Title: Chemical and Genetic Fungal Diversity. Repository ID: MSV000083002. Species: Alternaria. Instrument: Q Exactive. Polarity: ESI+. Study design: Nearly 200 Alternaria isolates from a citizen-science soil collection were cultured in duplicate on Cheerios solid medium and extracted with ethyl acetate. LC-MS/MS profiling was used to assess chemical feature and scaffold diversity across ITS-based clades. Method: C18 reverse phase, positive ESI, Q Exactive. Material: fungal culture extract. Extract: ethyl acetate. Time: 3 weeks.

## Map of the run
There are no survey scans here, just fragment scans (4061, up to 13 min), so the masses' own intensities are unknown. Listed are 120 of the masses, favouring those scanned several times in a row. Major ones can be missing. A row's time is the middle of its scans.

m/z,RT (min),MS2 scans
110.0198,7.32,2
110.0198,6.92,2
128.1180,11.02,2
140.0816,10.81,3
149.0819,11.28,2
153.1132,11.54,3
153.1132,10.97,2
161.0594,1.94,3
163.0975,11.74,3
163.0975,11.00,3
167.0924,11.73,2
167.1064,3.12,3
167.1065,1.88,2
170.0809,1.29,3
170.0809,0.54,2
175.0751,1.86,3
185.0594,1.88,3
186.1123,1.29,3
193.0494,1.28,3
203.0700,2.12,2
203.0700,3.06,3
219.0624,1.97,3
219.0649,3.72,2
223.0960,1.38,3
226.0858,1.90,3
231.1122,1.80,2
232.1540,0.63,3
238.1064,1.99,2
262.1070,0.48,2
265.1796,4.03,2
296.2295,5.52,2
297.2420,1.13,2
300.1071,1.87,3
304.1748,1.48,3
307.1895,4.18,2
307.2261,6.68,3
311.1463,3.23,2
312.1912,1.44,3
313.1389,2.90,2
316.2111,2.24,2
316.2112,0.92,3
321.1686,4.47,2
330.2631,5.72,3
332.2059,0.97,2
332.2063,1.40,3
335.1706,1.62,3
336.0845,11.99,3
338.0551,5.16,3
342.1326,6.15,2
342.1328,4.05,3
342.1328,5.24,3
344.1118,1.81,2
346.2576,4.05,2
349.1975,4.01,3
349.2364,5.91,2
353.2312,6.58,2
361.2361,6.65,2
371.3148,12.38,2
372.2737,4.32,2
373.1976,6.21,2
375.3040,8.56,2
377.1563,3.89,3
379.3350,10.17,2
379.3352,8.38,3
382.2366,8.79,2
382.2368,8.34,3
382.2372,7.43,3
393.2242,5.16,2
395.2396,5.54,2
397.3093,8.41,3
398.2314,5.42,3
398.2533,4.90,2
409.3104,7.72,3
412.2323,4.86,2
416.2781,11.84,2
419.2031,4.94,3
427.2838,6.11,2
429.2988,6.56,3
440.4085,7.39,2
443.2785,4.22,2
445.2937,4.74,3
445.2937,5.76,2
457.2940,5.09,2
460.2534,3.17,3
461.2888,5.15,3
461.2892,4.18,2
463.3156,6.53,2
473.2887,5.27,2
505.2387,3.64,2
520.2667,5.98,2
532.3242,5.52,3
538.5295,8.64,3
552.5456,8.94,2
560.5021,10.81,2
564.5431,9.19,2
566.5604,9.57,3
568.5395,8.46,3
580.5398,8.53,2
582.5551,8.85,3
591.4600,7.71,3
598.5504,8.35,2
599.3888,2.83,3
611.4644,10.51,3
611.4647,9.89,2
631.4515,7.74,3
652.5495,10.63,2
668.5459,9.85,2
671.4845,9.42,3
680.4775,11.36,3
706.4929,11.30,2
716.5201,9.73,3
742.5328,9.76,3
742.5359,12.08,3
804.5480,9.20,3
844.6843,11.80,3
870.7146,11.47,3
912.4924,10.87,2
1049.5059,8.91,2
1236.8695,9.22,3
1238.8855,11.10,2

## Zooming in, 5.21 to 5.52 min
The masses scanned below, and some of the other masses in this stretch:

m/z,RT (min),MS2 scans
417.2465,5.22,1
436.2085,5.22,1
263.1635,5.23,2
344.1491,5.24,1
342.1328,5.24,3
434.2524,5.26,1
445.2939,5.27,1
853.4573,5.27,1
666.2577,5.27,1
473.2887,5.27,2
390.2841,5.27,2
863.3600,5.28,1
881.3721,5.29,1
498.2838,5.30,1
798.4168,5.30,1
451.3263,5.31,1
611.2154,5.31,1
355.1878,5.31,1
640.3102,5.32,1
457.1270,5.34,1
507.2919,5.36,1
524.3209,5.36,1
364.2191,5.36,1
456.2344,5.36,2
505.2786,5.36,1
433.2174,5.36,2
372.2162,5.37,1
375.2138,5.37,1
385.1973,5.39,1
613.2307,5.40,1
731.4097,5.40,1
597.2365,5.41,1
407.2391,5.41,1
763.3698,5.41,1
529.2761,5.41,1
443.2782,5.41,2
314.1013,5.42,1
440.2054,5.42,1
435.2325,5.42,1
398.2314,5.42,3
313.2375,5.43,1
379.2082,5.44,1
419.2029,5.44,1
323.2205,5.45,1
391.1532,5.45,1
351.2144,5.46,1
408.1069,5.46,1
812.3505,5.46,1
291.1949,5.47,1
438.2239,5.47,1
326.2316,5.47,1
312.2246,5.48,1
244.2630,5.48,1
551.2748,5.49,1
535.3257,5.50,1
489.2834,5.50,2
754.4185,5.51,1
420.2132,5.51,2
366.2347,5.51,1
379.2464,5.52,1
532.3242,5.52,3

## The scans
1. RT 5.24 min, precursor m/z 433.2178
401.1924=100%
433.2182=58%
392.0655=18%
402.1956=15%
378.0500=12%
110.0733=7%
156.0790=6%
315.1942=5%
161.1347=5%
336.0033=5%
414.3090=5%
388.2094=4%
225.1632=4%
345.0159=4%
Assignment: Ion formula probably C22H34NaO7+. This scan alone may not settle the call.
Peak formulas, by exact mass: m/z 315.1942 C20H27O3+; m/z 401.1924 C21H30NaO6+ loss of CH4O; m/z 433.2182 C22H34NaO7+ precursor

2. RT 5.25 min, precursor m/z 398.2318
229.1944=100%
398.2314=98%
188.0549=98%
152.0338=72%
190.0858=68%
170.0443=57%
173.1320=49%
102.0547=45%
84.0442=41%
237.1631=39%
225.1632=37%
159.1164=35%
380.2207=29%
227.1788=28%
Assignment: Ion C24H32NO4+, likely [M+H]+ of C24H31NO4; structure open.
Peak formulas, by exact mass: m/z 84.0442 C4H6NO+; m/z 102.0547 C4H8NO2+; m/z 152.0338 C7H6NO3+; m/z 159.1164 C12H15+; m/z 170.0443 C7H8NO4+; m/z 173.1320 C13H17+; m/z 190.0858 C11H12NO2+; m/z 225.1632 C17H21+; m/z 227.1788 C17H23+; m/z 229.1944 C17H25+; m/z 237.1631 C18H21+; m/z 380.2207 C24H30NO3+ loss of H2O; m/z 398.2314 C24H32NO4+ precursor
Ranked candidates for C24H31NO4 [M+H]+: Altercrasin E, CC=CC1C=C2C=CC3CC(C)CCC3C2(C)C(=O)C12C(=O)NC(C(C)O)C2=O: 0.15; CC=CC=CC1C=CC2CC(C)C=CC2C1(C)C(O)=C1C(=O)NC(C(C)O)C1=O (in silico): 0.10; other: 0.75

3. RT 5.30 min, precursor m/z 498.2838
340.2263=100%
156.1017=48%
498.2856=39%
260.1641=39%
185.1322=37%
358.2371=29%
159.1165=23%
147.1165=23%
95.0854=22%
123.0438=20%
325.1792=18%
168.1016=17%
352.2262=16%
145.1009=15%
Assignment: Composition C29H40NO6+; not identified further.
Peak formulas, by exact mass: m/z 95.0854 C7H11+; m/z 123.0438 C7H7O2+; m/z 145.1009 C11H13+; m/z 147.1165 C11H15+; m/z 156.1017 C8H14NO2+; m/z 159.1165 C12H15+; m/z 168.1016 C9H14NO2+; m/z 185.1322 C14H17+; m/z 260.1641 C16H22NO2+; m/z 325.1792 C21H25O3+; m/z 340.2263 C22H30NO2+; m/z 352.2262 C23H30NO2+; m/z 358.2371 C22H32NO3+; m/z 498.2856 C29H40NO6+ precursor

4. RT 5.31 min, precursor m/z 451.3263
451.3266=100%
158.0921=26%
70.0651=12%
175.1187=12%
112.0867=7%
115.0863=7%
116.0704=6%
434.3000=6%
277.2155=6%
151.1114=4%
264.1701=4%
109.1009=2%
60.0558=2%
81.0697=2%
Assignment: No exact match. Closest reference: FA 18:2 amide of arginine ([M+H]+ 437.3486), shifted by +13.9793 (+O -H2). Formula C24H42N4O4, [M+H]+. Most simply CH2 oxidized to a carbonyl, position undetermined. The scaffold is a hypothesis.
Peak formulas, by exact mass: m/z 70.0651 C4H8N+; m/z 81.0697 C6H9+; m/z 109.1009 C8H13+; m/z 112.0867 C5H10N3+; m/z 115.0863 C5H11N2O+; m/z 116.0704 C5H10NO2+; m/z 158.0921 C6H12N3O2+; m/z 175.1187 C6H15N4O2+; m/z 434.3000 C24H40N3O4+ loss of NH3; m/z 451.3266 C24H43N4O4+ precursor

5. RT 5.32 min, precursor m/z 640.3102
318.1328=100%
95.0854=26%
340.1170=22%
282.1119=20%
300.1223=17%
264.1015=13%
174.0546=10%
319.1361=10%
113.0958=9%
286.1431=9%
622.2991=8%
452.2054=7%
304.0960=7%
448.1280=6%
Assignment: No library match. No confident formula. Small ions: 113.0958 C7H13O+, 95.0854 C7H11+.

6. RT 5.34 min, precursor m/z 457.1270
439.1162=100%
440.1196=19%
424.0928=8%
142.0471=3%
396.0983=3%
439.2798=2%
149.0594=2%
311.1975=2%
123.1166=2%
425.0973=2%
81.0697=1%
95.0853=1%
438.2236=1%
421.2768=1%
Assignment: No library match. Formula candidates: C27H21O7+ 0.85. Mass differences fit H2O to 439.1162.

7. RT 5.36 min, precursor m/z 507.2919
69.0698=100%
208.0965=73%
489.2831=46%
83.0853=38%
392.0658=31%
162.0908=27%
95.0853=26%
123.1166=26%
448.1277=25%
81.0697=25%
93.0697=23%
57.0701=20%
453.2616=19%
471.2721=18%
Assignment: Composition C28H43O8+; not identified further.
Peak formulas, by exact mass: m/z 57.0701 C4H9+; m/z 69.0698 C5H9+; m/z 81.0697 C6H9+; m/z 83.0853 C6H11+; m/z 93.0697 C7H9+; m/z 95.0853 C7H11+; m/z 123.1166 C9H15+; m/z 453.2616 C28H37O5+ loss of 3 H2O; m/z 471.2721 C28H39O6+ loss of 2 H2O; m/z 489.2831 C28H41O7+ loss of H2O

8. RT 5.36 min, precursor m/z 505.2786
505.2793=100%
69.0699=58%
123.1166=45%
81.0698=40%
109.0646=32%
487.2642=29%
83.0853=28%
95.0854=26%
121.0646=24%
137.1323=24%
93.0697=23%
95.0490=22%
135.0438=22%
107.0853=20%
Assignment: Ion formula probably C28H41O8+.
Peak formulas, by exact mass: m/z 69.0699 C5H9+; m/z 81.0698 C6H9+; m/z 83.0853 C6H11+; m/z 93.0697 C7H9+; m/z 95.0490 C6H7O+; m/z 95.0854 C7H11+; m/z 107.0853 C8H11+; m/z 109.0646 C7H9O+; m/z 121.0646 C8H9O+; m/z 123.1166 C9H15+; m/z 135.0438 C8H7O2+; m/z 137.1323 C10H17+; m/z 505.2793 C28H41O8+ precursor

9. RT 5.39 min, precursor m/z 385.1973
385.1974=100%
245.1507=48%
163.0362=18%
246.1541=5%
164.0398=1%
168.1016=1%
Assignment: Ion C21H30NaO5+, likely [M+Na]+ of C21H30O5; structure open.
Peak formulas, by exact mass: m/z 163.0362 C7H8NaO3+; m/z 245.1507 C14H22NaO2+; m/z 385.1974 C21H30NaO5+ precursor
Ranked candidates for C21H30O5 [M+Na]+: Talarolutin A, CC1CC(=O)C2=C(O1)OC1(C)CCC3C(C)(C)C(O)CC(=O)C3(C)C1C2: 0.06; CC1CC(=O)C2=C(O1)OC1(C)CCC3(O)C(C)(C)CCC(=O)C3(C)C1C2: 0.04; other: 0.90

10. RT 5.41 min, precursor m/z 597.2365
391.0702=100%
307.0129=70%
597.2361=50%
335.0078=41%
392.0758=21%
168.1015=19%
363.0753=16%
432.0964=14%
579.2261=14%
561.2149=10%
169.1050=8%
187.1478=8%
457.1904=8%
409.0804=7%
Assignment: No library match. Formula candidates: C30H37N4O7S+ 0.17. Mass differences fit H2O to 579.2261, 2 H2O to 561.2149.

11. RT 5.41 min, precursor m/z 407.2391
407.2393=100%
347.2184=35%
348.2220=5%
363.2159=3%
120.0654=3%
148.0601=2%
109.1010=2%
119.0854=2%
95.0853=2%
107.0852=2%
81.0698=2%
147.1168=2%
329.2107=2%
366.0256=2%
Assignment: Ion formula probably C21H36NaO6+.
Peak formulas, by exact mass: m/z 81.0698 C6H9+; m/z 95.0853 C7H11+; m/z 107.0852 C8H11+; m/z 109.1010 C8H13+; m/z 119.0854 C9H11+; m/z 147.1168 C11H15+; m/z 329.2107 C21H29O3+; m/z 347.2184 C19H32NaO4+ loss of C2H4O2; m/z 407.2393 C21H36NaO6+ precursor

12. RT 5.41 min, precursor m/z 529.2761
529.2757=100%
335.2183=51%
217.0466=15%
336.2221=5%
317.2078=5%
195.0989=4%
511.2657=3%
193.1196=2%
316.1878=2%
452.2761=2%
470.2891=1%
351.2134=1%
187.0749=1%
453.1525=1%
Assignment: Ion C28H42NaO8+, likely [M+Na]+ of C28H42O8; structure open.
Peak formulas, by exact mass: m/z 193.1196 C10H18NaO2+; m/z 195.0989 C9H16NaO3+; m/z 217.0466 C10H10NaO4+; m/z 317.2078 C18H30NaO3+; m/z 335.2183 C18H32NaO4+; m/z 511.2657 C28H40NaO7+ loss of H2O; m/z 529.2757 C28H42NaO8+ precursor

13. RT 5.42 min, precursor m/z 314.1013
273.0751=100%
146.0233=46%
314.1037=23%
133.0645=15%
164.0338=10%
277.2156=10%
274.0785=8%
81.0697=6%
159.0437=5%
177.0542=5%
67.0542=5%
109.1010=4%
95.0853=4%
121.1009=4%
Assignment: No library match. Formula candidates: C17H16NO5+ 0.67. The first would be C17H15NO5 as [M+H]+. If C17H16NO5+: assigned ions: 273.0751 C15H13O5+, 177.0542 C10H9O3+, 164.0338 C8H6NO3+, 159.0437 C10H7O2+, 133.0645 C9H9O+, 95.0853 C7H11+, 81.0697 C6H9+, 67.0542 C5H7+.

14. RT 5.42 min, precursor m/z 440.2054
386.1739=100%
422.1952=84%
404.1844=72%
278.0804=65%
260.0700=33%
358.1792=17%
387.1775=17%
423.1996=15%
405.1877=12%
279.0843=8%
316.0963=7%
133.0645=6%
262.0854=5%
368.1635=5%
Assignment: Ion C25H30NO6+, likely [M+H]+ of C25H29NO6; structure open.
Peak formulas, by exact mass: m/z 133.0645 C9H9O+; m/z 262.0854 C17H12NO2+; m/z 278.0804 C17H12NO3+; m/z 358.1792 C24H24NO2+; m/z 368.1635 C25H22NO2+; m/z 386.1739 C25H24NO3+ loss of 3 H2O; m/z 404.1844 C25H26NO4+ loss of 2 H2O; m/z 422.1952 C25H28NO5+ loss of H2O

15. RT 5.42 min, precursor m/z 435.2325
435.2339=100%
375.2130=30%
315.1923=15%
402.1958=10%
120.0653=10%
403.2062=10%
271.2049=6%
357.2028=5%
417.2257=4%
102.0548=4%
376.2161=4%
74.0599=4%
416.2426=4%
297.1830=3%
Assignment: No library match. No confident formula. Mass differences fit CH4O to 403.2062. Small ions: 120.0653 C4H10NO3+, 102.0548 C4H8NO2+, 74.0599 C3H8NO+.

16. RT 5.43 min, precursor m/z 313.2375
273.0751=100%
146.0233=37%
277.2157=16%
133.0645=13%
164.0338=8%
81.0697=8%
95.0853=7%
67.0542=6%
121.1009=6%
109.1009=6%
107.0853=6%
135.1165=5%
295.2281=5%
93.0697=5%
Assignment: Composition C18H33O4+; not identified further. Some main peaks are unassigned, so the spectrum may be mixed.

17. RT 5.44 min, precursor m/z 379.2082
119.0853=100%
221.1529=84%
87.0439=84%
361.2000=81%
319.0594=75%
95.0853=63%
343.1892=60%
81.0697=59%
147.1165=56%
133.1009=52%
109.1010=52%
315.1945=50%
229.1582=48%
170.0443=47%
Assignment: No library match. Formula candidates: C19H32NaO6+ 0.18. Small ions: 170.0443 C7H8NO4+, 147.1165 C11H15+, 133.1009 C10H13+, 119.0853 C9H11+, 109.1010 C8H13+, 95.0853 C7H11+, 87.0439 C4H7O2+, 81.0697 C6H9+.

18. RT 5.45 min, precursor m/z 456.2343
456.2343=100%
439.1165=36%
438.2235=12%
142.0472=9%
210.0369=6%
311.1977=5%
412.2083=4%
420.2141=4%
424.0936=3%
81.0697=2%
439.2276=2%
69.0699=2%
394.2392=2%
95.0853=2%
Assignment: Ion C24H35NNaO6+, likely [M+Na]+ of C24H35NO6; structure open.
Peak formulas, by exact mass: m/z 69.0699 C5H9+; m/z 81.0697 C6H9+; m/z 95.0853 C7H11+; m/z 142.0472 C4H9NNaO3+; m/z 210.0369 C7H9NNaO5+; m/z 311.1977 C19H28NaO2+; m/z 412.2083 C22H31NNaO5+ loss of C2H4O; m/z 438.2235 C24H33NNaO5+ loss of H2O; m/z 456.2343 C24H35NNaO6+ precursor

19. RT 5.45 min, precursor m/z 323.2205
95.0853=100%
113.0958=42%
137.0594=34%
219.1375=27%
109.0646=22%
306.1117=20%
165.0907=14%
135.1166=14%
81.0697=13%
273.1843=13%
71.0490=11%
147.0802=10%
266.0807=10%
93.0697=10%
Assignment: Ion formula probably C19H31O4+. This scan alone may not settle the call.
Peak formulas, by exact mass: m/z 71.0490 C4H7O+; m/z 81.0697 C6H9+; m/z 93.0697 C7H9+; m/z 95.0853 C7H11+; m/z 109.0646 C7H9O+; m/z 113.0958 C7H13O+; m/z 135.1166 C10H15+; m/z 137.0594 C8H9O2+; m/z 147.0802 C10H11O+; m/z 165.0907 C10H13O2+; m/z 219.1375 C14H19O2+; m/z 273.1843 C18H25O2+

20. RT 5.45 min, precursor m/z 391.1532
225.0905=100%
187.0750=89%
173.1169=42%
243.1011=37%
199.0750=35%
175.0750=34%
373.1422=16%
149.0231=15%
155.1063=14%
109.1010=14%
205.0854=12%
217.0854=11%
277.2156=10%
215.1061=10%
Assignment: Ion formula probably C24H23O5+.
Peak formulas, by exact mass: m/z 109.1010 C8H13+; m/z 149.0231 C8H5O3+; m/z 155.1063 C9H15O2+; m/z 175.0750 C11H11O2+; m/z 187.0750 C12H11O2+; m/z 199.0750 C13H11O2+; m/z 205.0854 C12H13O3+; m/z 215.1061 C14H15O2+; m/z 217.0854 C13H13O3+; m/z 225.0905 C15H13O2+; m/z 243.1011 C15H15O3+; m/z 373.1422 C24H21O4+ loss of H2O

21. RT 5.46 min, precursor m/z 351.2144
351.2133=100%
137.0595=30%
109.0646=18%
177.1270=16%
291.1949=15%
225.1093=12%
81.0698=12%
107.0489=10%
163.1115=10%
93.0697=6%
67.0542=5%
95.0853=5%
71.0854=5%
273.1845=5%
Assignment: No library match. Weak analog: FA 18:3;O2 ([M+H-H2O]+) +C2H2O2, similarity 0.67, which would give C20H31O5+. No confident formula. Small ions: 137.0595 C8H9O2+, 109.0646 C7H9O+, 107.0489 C7H7O+, 95.0853 C7H11+, 93.0697 C7H9+, 81.0698 C6H9+, 71.0854 C5H11+, 67.0542 C5H7+.

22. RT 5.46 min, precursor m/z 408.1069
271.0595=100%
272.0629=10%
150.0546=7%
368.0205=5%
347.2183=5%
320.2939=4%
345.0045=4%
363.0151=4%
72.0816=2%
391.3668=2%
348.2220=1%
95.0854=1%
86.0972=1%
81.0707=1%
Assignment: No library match. Formula candidates: C22H18NO7+ 0.48; C20H20F2NO4S+ 0.17.

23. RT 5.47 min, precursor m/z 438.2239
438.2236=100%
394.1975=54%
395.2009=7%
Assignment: Ion C24H33NNaO5+, likely [M+Na]+ of C24H33NO5; structure open.
Peak formulas, by exact mass: m/z 394.1975 C22H29NNaO4+ loss of C2H4O; m/z 438.2236 C24H33NNaO5+ precursor

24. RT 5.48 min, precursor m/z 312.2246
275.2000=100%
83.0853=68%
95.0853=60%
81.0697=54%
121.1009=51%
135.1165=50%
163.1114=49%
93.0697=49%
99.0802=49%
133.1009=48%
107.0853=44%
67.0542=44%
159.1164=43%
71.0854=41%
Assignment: Ion formula probably C18H31O4+. The selected precursor is its M+1 isotope peak.

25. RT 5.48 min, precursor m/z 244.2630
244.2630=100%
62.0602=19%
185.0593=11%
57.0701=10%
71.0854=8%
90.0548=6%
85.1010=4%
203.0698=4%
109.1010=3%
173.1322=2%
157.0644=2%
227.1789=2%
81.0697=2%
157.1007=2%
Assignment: Ion C15H34NO+, likely [M+H]+ of C15H33NO; structure open.
Peak formulas, by exact mass: m/z 57.0701 C4H9+; m/z 62.0602 C2H8NO+; m/z 71.0854 C5H11+; m/z 81.0697 C6H9+; m/z 85.1010 C6H13+; m/z 109.1010 C8H13+; m/z 244.2630 C15H34NO+ precursor
Ranked candidates for C15H33NO [M+H]+: 2-(tridecan-2-ylamino)ethanol, CCCCCCCCCCCC(C)NCCO: 0.14; other: 0.86

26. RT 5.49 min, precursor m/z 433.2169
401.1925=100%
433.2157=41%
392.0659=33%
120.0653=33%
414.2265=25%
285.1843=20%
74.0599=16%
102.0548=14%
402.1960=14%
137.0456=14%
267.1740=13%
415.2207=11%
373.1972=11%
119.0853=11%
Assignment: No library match. No confident formula. Mass differences fit C2H4O2 to 373.1972. Small ions: 137.0456 C5H5N4O+, 120.0653 C4H10NO3+, 119.0853 C9H11+, 102.0548 C4H8NO2+, 74.0599 C3H8NO+.

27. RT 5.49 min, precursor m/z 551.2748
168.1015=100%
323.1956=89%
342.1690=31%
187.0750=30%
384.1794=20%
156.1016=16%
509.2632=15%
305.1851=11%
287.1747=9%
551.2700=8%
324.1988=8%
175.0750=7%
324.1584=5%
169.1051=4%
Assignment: Ion formula probably C34H40NaO5+. This ion alone may not settle the call. Some main peaks are unassigned, so the spectrum may be mixed.

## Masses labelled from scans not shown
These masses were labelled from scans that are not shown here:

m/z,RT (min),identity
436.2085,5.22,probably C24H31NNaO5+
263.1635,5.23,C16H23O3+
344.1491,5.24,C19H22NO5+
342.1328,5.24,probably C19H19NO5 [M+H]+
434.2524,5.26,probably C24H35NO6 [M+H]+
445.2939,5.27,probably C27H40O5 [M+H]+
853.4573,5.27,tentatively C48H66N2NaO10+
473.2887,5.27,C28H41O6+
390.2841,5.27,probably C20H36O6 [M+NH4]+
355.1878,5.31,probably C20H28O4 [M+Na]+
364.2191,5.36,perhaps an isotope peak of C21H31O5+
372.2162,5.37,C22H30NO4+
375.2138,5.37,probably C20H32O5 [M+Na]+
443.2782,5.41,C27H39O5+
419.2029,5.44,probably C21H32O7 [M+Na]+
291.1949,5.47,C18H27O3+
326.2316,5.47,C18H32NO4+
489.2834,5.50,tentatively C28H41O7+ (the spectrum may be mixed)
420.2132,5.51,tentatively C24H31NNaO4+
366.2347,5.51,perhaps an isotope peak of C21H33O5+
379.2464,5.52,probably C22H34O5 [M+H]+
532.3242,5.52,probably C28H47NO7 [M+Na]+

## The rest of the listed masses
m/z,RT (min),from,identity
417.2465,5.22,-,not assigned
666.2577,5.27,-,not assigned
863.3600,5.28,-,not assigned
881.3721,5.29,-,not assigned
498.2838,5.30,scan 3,C29H40NO6+
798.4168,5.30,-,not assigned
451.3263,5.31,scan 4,probably C24H42N4O4 [M+H]+
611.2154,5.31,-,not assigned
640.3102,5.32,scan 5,not assigned
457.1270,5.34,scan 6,not assigned
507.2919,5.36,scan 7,C28H43O8+
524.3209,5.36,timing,probably [M+NH4]+ of the molecule that gives 529.2761 (C28H42O8)
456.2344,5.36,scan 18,probably C24H35NO6 [M+Na]+
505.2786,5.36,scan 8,tentatively C28H41O8+
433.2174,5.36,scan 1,tentatively C22H34NaO7+
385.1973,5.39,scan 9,probably C21H30O5 [M+Na]+
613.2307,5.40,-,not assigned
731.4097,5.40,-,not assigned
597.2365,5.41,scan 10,not assigned
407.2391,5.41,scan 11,tentatively C21H36NaO6+
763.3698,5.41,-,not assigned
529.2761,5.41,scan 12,probably C28H42O8 [M+Na]+
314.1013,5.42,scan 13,not assigned
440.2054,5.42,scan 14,probably C25H29NO6 [M+H]+
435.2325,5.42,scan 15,not assigned
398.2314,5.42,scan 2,probably C24H31NO4 [M+H]+
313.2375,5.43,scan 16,probably C18H33O4+ (the spectrum may be mixed)
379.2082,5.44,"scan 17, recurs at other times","not assigned (perhaps background, or a peak's tail)"
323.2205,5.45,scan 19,tentatively C19H31O4+
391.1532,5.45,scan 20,tentatively C24H23O5+
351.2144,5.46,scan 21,not assigned
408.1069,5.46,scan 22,not assigned
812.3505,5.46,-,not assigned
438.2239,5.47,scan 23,probably C24H33NO5 [M+Na]+
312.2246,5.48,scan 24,perhaps an isotope peak of C18H31O4+
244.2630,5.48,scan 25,probably C15H33NO [M+H]+
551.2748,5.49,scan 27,tentatively C34H40NaO5+ (the spectrum may be mixed)
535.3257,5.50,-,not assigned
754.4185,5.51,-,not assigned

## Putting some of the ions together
- At 5.41 min, 2 masses probably come from one molecule, C28H42O8: 529.2761 [M+Na]+ and 524.3209 [M+NH4]+.